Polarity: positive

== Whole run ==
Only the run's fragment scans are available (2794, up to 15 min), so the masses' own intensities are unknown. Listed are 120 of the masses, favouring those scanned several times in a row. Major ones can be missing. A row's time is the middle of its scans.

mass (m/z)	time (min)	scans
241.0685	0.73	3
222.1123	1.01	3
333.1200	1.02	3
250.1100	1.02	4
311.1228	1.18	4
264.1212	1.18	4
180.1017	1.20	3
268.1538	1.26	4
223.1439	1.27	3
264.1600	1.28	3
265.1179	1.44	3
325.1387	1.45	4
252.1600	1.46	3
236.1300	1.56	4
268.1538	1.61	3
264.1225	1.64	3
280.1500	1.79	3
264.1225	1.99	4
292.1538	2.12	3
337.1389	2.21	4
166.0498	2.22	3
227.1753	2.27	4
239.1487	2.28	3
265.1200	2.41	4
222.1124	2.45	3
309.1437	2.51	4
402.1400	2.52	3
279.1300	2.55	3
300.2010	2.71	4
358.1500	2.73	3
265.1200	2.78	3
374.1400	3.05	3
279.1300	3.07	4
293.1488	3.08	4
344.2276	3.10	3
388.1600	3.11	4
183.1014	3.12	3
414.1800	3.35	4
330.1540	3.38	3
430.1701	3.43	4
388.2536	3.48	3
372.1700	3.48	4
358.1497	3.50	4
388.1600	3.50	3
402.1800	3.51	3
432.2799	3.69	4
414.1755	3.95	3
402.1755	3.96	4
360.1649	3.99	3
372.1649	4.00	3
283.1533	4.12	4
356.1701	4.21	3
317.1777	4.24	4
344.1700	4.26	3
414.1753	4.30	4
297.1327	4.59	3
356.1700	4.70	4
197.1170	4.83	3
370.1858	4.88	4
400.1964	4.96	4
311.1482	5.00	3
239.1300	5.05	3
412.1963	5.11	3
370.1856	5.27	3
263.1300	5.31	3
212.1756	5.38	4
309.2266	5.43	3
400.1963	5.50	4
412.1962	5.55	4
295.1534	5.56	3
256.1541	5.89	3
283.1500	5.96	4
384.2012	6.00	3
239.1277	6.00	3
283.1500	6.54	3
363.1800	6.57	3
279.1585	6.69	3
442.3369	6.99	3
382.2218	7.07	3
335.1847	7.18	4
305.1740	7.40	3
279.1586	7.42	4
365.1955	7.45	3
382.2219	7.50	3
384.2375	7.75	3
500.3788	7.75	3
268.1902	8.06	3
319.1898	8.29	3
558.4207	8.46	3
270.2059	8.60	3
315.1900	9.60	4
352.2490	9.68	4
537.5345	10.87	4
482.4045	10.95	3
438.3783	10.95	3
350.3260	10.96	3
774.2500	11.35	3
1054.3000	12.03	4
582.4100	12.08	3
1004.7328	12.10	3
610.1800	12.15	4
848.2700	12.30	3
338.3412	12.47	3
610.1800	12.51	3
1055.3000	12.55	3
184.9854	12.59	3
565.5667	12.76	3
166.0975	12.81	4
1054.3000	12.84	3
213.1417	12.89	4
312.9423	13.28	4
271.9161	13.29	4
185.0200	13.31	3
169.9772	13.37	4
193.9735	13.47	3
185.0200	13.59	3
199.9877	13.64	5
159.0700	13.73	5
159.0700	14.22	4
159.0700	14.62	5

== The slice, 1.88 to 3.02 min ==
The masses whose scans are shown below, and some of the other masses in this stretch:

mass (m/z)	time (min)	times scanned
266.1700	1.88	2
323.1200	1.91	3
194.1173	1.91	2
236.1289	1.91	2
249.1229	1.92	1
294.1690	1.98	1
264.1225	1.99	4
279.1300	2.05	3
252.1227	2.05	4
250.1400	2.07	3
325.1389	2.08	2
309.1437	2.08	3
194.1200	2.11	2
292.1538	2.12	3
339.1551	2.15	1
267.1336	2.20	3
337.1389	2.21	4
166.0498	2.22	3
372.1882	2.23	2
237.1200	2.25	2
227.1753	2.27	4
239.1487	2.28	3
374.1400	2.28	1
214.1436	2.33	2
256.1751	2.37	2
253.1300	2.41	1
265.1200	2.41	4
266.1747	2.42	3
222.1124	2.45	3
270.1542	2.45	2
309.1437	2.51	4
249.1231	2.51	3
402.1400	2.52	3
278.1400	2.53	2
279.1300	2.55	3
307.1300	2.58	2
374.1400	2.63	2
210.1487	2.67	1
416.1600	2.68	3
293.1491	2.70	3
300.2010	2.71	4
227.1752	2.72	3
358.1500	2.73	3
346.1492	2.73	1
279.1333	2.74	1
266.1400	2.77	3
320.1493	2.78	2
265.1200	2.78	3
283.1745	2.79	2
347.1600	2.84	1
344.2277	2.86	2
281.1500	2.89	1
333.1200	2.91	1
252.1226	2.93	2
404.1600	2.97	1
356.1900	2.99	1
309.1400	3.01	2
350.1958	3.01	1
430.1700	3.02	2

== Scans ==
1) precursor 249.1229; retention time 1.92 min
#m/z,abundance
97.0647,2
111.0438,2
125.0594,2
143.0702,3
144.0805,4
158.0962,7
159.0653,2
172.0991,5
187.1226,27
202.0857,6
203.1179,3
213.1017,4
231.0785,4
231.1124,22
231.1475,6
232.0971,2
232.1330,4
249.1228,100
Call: Ion formula C13H17N2O3+; adduct and structure open. (p = 1.00).
Assigned peaks: 249.1228: C13H17N2O3+ (precursor); 232.0971: C13H14NO3+; 231.1124: C13H15N2O2+; 213.1017: C13H13N2O+; 203.1179: C12H15N2O+; 202.0857: C12H12NO2+; 187.1226: C12H15N2+; 172.0991: C11H12N2+•; 158.0962: C11H12N+; 144.0805: C10H10N+; 143.0702: C7H11O3+; 125.0594: C7H9O2+; 111.0438: C6H7O2+; 97.0647: C6H9O+

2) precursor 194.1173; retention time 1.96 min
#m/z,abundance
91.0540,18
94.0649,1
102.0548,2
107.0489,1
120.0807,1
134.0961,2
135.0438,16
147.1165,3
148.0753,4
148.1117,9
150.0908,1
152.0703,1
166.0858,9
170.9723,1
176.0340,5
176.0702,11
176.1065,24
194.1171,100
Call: Ion formula C11H16NO2+; adduct and structure open. (p = 1.00).
Assigned peaks: 194.1171: C11H16NO2+ (precursor); 176.1065: C11H14NO+; 166.0858: C9H12NO2+; 152.0703: C8H10NO2+; 150.0908: C9H12NO+; 148.1117: C10H14N+; 148.0753: C9H10NO+; 135.0438: C8H7O2+; 134.0961: C9H12N+; 120.0807: C8H10N+; 107.0489: C7H7O+; 102.0548: C4H8NO2+; 94.0649: C6H8N+; 91.0540: C7H7+

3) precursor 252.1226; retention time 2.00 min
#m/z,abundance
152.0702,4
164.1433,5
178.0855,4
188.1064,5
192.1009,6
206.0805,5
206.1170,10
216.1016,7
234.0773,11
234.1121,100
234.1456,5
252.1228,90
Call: Likely formula C13H17NO4 ([M+H]+, ion C13H18NO4+). (p = 0.92).
Assigned peaks: 252.1228: C13H18NO4+ (precursor); 234.1121: C13H16NO3+; 216.1016: C13H14NO2+; 206.1170: C12H16NO2+; 206.0805: C11H12NO3+; 192.1009: C11H14NO2+; 188.1064: C12H14NO+; 164.1433: C11H18N+; 152.0702: C8H10NO2+

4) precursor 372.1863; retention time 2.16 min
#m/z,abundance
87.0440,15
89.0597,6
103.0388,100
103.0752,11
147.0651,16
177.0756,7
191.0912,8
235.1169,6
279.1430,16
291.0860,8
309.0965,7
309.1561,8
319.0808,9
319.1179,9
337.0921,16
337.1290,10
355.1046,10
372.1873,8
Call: By mass alone: 147.0651 C6H11O4+, 103.0752 C5H11O2+, 103.0388 C4H7O3+, 89.0597 C4H9O2+, 87.0440 C4H7O2+. Ranked ion formulas (unconfirmed): C14H30NO10+, score 0.32. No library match.

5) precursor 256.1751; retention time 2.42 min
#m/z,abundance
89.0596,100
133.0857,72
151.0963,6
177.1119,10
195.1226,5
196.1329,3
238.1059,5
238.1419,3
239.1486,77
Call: [M+NH4]+ of C10H22O6; best candidate, uncertain: pentaethylene glycol, OCCOCCOCCOCCOCCO. (p = 0.51). Likely class: Organooxygen compounds.
Ranked candidates for C10H22O6 [M+NH4]+: pentaethylene glycol, OCCOCCOCCOCCOCCO (0.51); other (0.49)
Assigned peaks: 239.1486: C10H23O6+; 195.1226: C8H19O5+; 177.1119: C8H17O4+; 151.0963: C6H15O4+; 89.0596: C4H9O2+

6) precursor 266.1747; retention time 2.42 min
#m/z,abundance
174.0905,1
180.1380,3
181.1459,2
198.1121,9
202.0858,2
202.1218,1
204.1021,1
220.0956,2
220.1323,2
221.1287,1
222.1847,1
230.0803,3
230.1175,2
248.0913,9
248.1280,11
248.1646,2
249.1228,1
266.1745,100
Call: Ion formula C15H24NO3+; adduct and structure open.

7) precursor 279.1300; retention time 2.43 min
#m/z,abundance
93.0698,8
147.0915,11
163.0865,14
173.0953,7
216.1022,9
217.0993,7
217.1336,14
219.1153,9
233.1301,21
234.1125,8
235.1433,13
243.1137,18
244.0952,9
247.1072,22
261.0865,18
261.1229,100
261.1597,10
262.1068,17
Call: By mass alone: 93.0698 C7H9+. Formula: undetermined. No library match.

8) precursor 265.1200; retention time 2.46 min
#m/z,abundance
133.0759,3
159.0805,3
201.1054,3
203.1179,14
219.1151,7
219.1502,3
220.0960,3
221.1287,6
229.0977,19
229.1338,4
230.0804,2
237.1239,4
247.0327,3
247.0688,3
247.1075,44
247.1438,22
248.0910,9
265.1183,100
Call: Mass differences fit 2 H2O to 229.0977, CH2O2 to 219.1151. By mass alone: 133.0759 C8H9N2+. Formula: undetermined. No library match.

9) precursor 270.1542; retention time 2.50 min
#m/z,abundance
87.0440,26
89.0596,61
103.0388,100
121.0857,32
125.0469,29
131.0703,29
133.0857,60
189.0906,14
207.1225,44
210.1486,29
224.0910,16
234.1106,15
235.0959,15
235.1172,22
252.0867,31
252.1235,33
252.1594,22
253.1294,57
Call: Best ion formula, uncertain: C10H24NO7+. (p = 0.60).
Assigned peaks: 235.1172: C10H19O6+; 207.1225: C9H19O5+; 131.0703: C6H11O3+; 125.0469: C6H7NO2+•; 103.0388: C4H7O3+; 89.0596: C4H9O2+; 87.0440: C4H7O2+

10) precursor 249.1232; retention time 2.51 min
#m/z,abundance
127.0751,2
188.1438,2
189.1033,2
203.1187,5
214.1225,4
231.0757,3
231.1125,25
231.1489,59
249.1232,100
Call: Ion formula C13H17N2O3+; adduct and structure open.

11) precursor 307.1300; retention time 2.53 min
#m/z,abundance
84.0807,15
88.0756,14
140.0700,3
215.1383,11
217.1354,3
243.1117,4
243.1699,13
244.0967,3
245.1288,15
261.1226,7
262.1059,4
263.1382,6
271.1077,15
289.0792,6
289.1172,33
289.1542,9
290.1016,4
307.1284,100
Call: Mass differences fit 2 H2O to 271.1077. By mass alone: 140.0700 C7H10NO2+, 88.0756 C4H10NO+, 84.0807 C5H10N+. Formula: undetermined. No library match.

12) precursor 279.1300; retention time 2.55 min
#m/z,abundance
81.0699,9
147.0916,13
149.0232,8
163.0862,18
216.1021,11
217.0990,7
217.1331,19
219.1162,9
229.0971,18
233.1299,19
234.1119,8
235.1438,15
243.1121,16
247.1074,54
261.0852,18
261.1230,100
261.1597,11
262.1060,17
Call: By mass alone: 81.0699 C6H9+. Formula: undetermined. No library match.

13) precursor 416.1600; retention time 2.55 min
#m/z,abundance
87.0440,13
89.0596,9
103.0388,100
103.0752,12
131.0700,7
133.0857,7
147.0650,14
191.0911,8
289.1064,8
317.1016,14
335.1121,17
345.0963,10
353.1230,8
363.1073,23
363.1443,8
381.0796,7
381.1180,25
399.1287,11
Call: By mass alone: 147.0650 C6H11O4+, 131.0700 C6H11O3+, 103.0752 C5H11O2+, 103.0388 C4H7O3+, 89.0596 C4H9O2+, 87.0440 C4H7O2+. Formula: undetermined. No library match.

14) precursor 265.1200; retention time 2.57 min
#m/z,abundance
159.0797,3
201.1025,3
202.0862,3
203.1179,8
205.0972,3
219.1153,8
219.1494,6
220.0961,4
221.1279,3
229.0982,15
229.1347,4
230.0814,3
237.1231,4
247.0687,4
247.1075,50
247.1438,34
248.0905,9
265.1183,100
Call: Mass differences fit 2 H2O to 229.0982, CH2O2 to 219.1153. By mass alone: 159.0797 C11H11O+. Formula: undetermined. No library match.

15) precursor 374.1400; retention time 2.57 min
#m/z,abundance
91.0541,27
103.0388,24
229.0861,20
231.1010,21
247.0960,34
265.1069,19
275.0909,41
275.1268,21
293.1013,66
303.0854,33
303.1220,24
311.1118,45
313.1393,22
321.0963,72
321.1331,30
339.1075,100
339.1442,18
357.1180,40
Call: Probably not a sample metabolite as such: calcium adduct ion, CaC16H29NO4Cl+. (p = 0.71)

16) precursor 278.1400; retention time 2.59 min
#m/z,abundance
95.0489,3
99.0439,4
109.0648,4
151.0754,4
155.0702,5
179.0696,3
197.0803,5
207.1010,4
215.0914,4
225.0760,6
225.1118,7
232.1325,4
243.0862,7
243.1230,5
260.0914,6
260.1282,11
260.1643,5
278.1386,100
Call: Likely formula C15H19NO4 ([M+H]+, ion C15H20NO4+). (p = 0.73).
Assigned peaks: 278.1386: C15H20NO4+ (precursor); 260.1282: C15H18NO3+; 232.1325: C14H18NO2+; 225.1118: C12H17O4+; 207.1010: C12H15O3+; 197.0803: C10H13O4+; 179.0696: C10H11O3+; 155.0702: C8H11O3+; 151.0754: C9H11O2+; 109.0648: C7H9O+; 99.0439: C5H7O2+; 95.0489: C6H7O+

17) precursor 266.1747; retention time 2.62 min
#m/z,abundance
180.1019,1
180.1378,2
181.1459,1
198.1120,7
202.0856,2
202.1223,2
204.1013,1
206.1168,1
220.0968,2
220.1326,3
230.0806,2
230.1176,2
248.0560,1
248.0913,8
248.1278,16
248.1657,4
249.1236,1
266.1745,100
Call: Ion formula C15H24NO3+; adduct and structure open. A better scan would help confirm this.

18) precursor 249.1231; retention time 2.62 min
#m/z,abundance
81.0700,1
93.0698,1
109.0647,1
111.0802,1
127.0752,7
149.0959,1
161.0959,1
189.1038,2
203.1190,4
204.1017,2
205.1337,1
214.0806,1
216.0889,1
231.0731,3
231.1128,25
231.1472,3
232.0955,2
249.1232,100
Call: Ion formula C13H17N2O3+; adduct and structure open. A better scan would help confirm this. (p = 0.96).
Assigned peaks: 249.1232: C13H17N2O3+ (precursor); 232.0955: C13H14NO3+; 231.1128: C13H15N2O2+; 204.1017: C12H14NO2+; 161.0959: C11H13O+; 127.0752: C7H11O2+; 111.0802: C7H11O+; 109.0647: C7H9O+; 93.0698: C7H9+; 81.0700: C6H9+

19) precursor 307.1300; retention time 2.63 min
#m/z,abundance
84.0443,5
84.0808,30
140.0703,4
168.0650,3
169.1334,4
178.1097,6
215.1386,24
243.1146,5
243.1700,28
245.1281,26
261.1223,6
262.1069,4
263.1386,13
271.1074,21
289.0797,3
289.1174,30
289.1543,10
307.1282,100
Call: Mass differences fit CH2O2 + H2O to 243.1146. By mass alone: 169.1334 C9H17N2O+, 168.0650 C8H10NO3+, 140.0703 C7H10NO2+, 84.0808 C5H10N+, 84.0443 C4H6NO+. Formula: undetermined. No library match.

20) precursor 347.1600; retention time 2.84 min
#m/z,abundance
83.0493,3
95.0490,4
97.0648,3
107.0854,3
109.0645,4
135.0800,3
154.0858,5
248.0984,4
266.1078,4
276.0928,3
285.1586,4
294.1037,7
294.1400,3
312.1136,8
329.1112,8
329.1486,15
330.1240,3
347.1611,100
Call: Mass differences fit H2O to 329.1486. By mass alone: 154.0858 C8H12NO2+, 109.0645 C7H9O+, 107.0854 C8H11+, 97.0648 C6H9O+, 95.0490 C6H7O+, 83.0493 C5H7O+. Formula: undetermined. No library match.

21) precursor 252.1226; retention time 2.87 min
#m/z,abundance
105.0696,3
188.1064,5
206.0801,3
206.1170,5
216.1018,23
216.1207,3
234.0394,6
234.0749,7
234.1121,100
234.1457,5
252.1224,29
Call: Likely formula C13H17NO4 ([M+H]+, ion C13H18NO4+). (p = 0.95).
Assigned peaks: 252.1224: C13H18NO4+ (precursor); 234.1121: C13H16NO3+; 216.1018: C13H14NO2+; 206.1170: C12H16NO2+; 188.1064: C12H14NO+

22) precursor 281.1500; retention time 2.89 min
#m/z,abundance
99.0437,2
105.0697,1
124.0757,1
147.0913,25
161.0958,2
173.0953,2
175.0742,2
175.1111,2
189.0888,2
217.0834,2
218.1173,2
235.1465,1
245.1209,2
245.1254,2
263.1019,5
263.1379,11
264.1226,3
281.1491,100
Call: Ion formula C14H21N2O4+; adduct and structure open. (p = 0.94).
Assigned peaks: 281.1491: C14H21N2O4+ (precursor); 264.1226: C14H18NO4+; 263.1379: C14H19N2O3+; 218.1173: C13H16NO2+; 175.1111: C12H15O+; 175.0742: C11H11O2+; 173.0953: C12H13O+; 161.0958: C11H13O+; 147.0913: C9H11N2+; 124.0757: C7H10NO+; 105.0697: C8H9+; 99.0437: C5H7O2+

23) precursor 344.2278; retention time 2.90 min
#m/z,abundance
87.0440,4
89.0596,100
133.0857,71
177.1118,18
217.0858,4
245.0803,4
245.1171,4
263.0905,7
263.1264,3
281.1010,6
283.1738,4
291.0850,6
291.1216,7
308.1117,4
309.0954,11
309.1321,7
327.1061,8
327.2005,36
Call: [M+NH4]+ of C14H30O8: heptaethylene glycol, OCCOCCOCCOCCOCCOCCOCCO, or an isomer much like it. (p = 0.90).
Ranked candidates for C14H30O8 [M+NH4]+: heptaethylene glycol, OCCOCCOCCOCCOCCOCCOCCO (0.15); other (0.85)
Assigned peaks: 327.2005: C14H31O8+; 177.1118: C8H17O4+; 89.0596: C4H9O2+

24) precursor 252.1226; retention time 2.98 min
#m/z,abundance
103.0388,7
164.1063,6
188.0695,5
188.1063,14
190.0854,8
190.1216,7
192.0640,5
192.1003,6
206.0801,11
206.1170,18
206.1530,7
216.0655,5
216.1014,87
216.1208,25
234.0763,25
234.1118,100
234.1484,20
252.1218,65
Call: Likely formula C13H17NO4 ([M+H]+, ion C13H18NO4+). (p = 0.95).
Assigned peaks: 252.1218: C13H18NO4+ (precursor); 234.1118: C13H16NO3+; 216.1014: C13H14NO2+; 206.1170: C12H16NO2+; 206.0801: C11H12NO3+; 190.1216: C12H16NO+; 190.0854: C11H12NO2+; 188.1063: C12H14NO+; 188.0695: C11H10NO2+; 164.1063: C10H14NO+; 103.0388: C4H7O3+

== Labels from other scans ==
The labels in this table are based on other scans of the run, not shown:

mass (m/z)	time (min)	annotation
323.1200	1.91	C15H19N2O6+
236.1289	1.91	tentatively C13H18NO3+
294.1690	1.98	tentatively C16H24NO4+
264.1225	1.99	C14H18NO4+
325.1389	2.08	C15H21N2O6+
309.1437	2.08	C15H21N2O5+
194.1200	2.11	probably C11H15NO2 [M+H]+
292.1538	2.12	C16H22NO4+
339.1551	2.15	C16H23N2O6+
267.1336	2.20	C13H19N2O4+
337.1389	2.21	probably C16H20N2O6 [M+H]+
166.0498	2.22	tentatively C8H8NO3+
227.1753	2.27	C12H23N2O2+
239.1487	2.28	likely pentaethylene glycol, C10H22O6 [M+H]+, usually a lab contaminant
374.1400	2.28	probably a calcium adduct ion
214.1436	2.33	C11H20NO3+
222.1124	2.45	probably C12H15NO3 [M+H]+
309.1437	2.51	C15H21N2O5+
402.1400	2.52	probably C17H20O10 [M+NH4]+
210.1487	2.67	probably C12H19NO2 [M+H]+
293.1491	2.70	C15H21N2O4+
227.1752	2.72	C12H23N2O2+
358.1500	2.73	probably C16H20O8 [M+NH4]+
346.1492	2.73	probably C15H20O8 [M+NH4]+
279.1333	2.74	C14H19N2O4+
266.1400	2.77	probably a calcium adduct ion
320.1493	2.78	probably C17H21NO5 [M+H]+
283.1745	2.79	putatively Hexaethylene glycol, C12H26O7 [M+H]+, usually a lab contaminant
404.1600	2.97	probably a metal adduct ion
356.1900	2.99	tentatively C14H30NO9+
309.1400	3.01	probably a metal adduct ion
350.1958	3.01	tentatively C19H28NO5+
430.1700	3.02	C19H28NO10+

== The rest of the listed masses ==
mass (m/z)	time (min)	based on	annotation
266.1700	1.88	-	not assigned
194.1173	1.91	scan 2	C11H16NO2+
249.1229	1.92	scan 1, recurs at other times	C13H17N2O3+ (perhaps background, or a peak's tail)
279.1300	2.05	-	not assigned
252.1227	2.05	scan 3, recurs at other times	probably C13H17NO4 [M+H]+ (perhaps background, or a peak's tail)
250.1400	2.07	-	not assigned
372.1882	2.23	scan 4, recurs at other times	not assigned (perhaps background, or a peak's tail)
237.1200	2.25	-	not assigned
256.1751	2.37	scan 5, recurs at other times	tentatively pentaethylene glycol, C10H22O6 [M+NH4]+, usually a lab contaminant (perhaps background, or a peak's tail)
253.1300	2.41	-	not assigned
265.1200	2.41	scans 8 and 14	not assigned
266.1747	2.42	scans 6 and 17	probably C15H24NO3+
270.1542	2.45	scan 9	tentatively C10H24NO7+
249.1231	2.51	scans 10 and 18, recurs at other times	probably C13H17N2O3+ (perhaps background, or a peak's tail)
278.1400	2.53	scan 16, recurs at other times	probably C15H19NO4 [M+H]+ (perhaps background, or a peak's tail)
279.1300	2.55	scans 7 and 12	not assigned
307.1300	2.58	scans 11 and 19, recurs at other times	not assigned (perhaps background, or a peak's tail)
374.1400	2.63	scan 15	probably a calcium adduct ion
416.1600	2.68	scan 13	not assigned
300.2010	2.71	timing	probably [M+NH4]+ of the molecule that gives 283.1745 (putatively Hexaethylene glycol), usually a lab contaminant
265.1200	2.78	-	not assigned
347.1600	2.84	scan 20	not assigned
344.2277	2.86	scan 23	heptaethylene glycol or an isomer, C14H30O8 [M+NH4]+, usually a lab contaminant
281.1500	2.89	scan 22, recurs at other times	C14H21N2O4+ (perhaps background, or a peak's tail)
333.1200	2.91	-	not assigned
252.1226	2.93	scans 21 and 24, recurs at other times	probably C13H17NO4 [M+H]+ (perhaps background, or a peak's tail)

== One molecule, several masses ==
- At 2.79 min, 2 masses probably come from one molecule, putatively Hexaethylene glycol (C12H26O7), usually a lab contaminant: 283.1745 [M+H]+ and 300.2010 [M+NH4]+.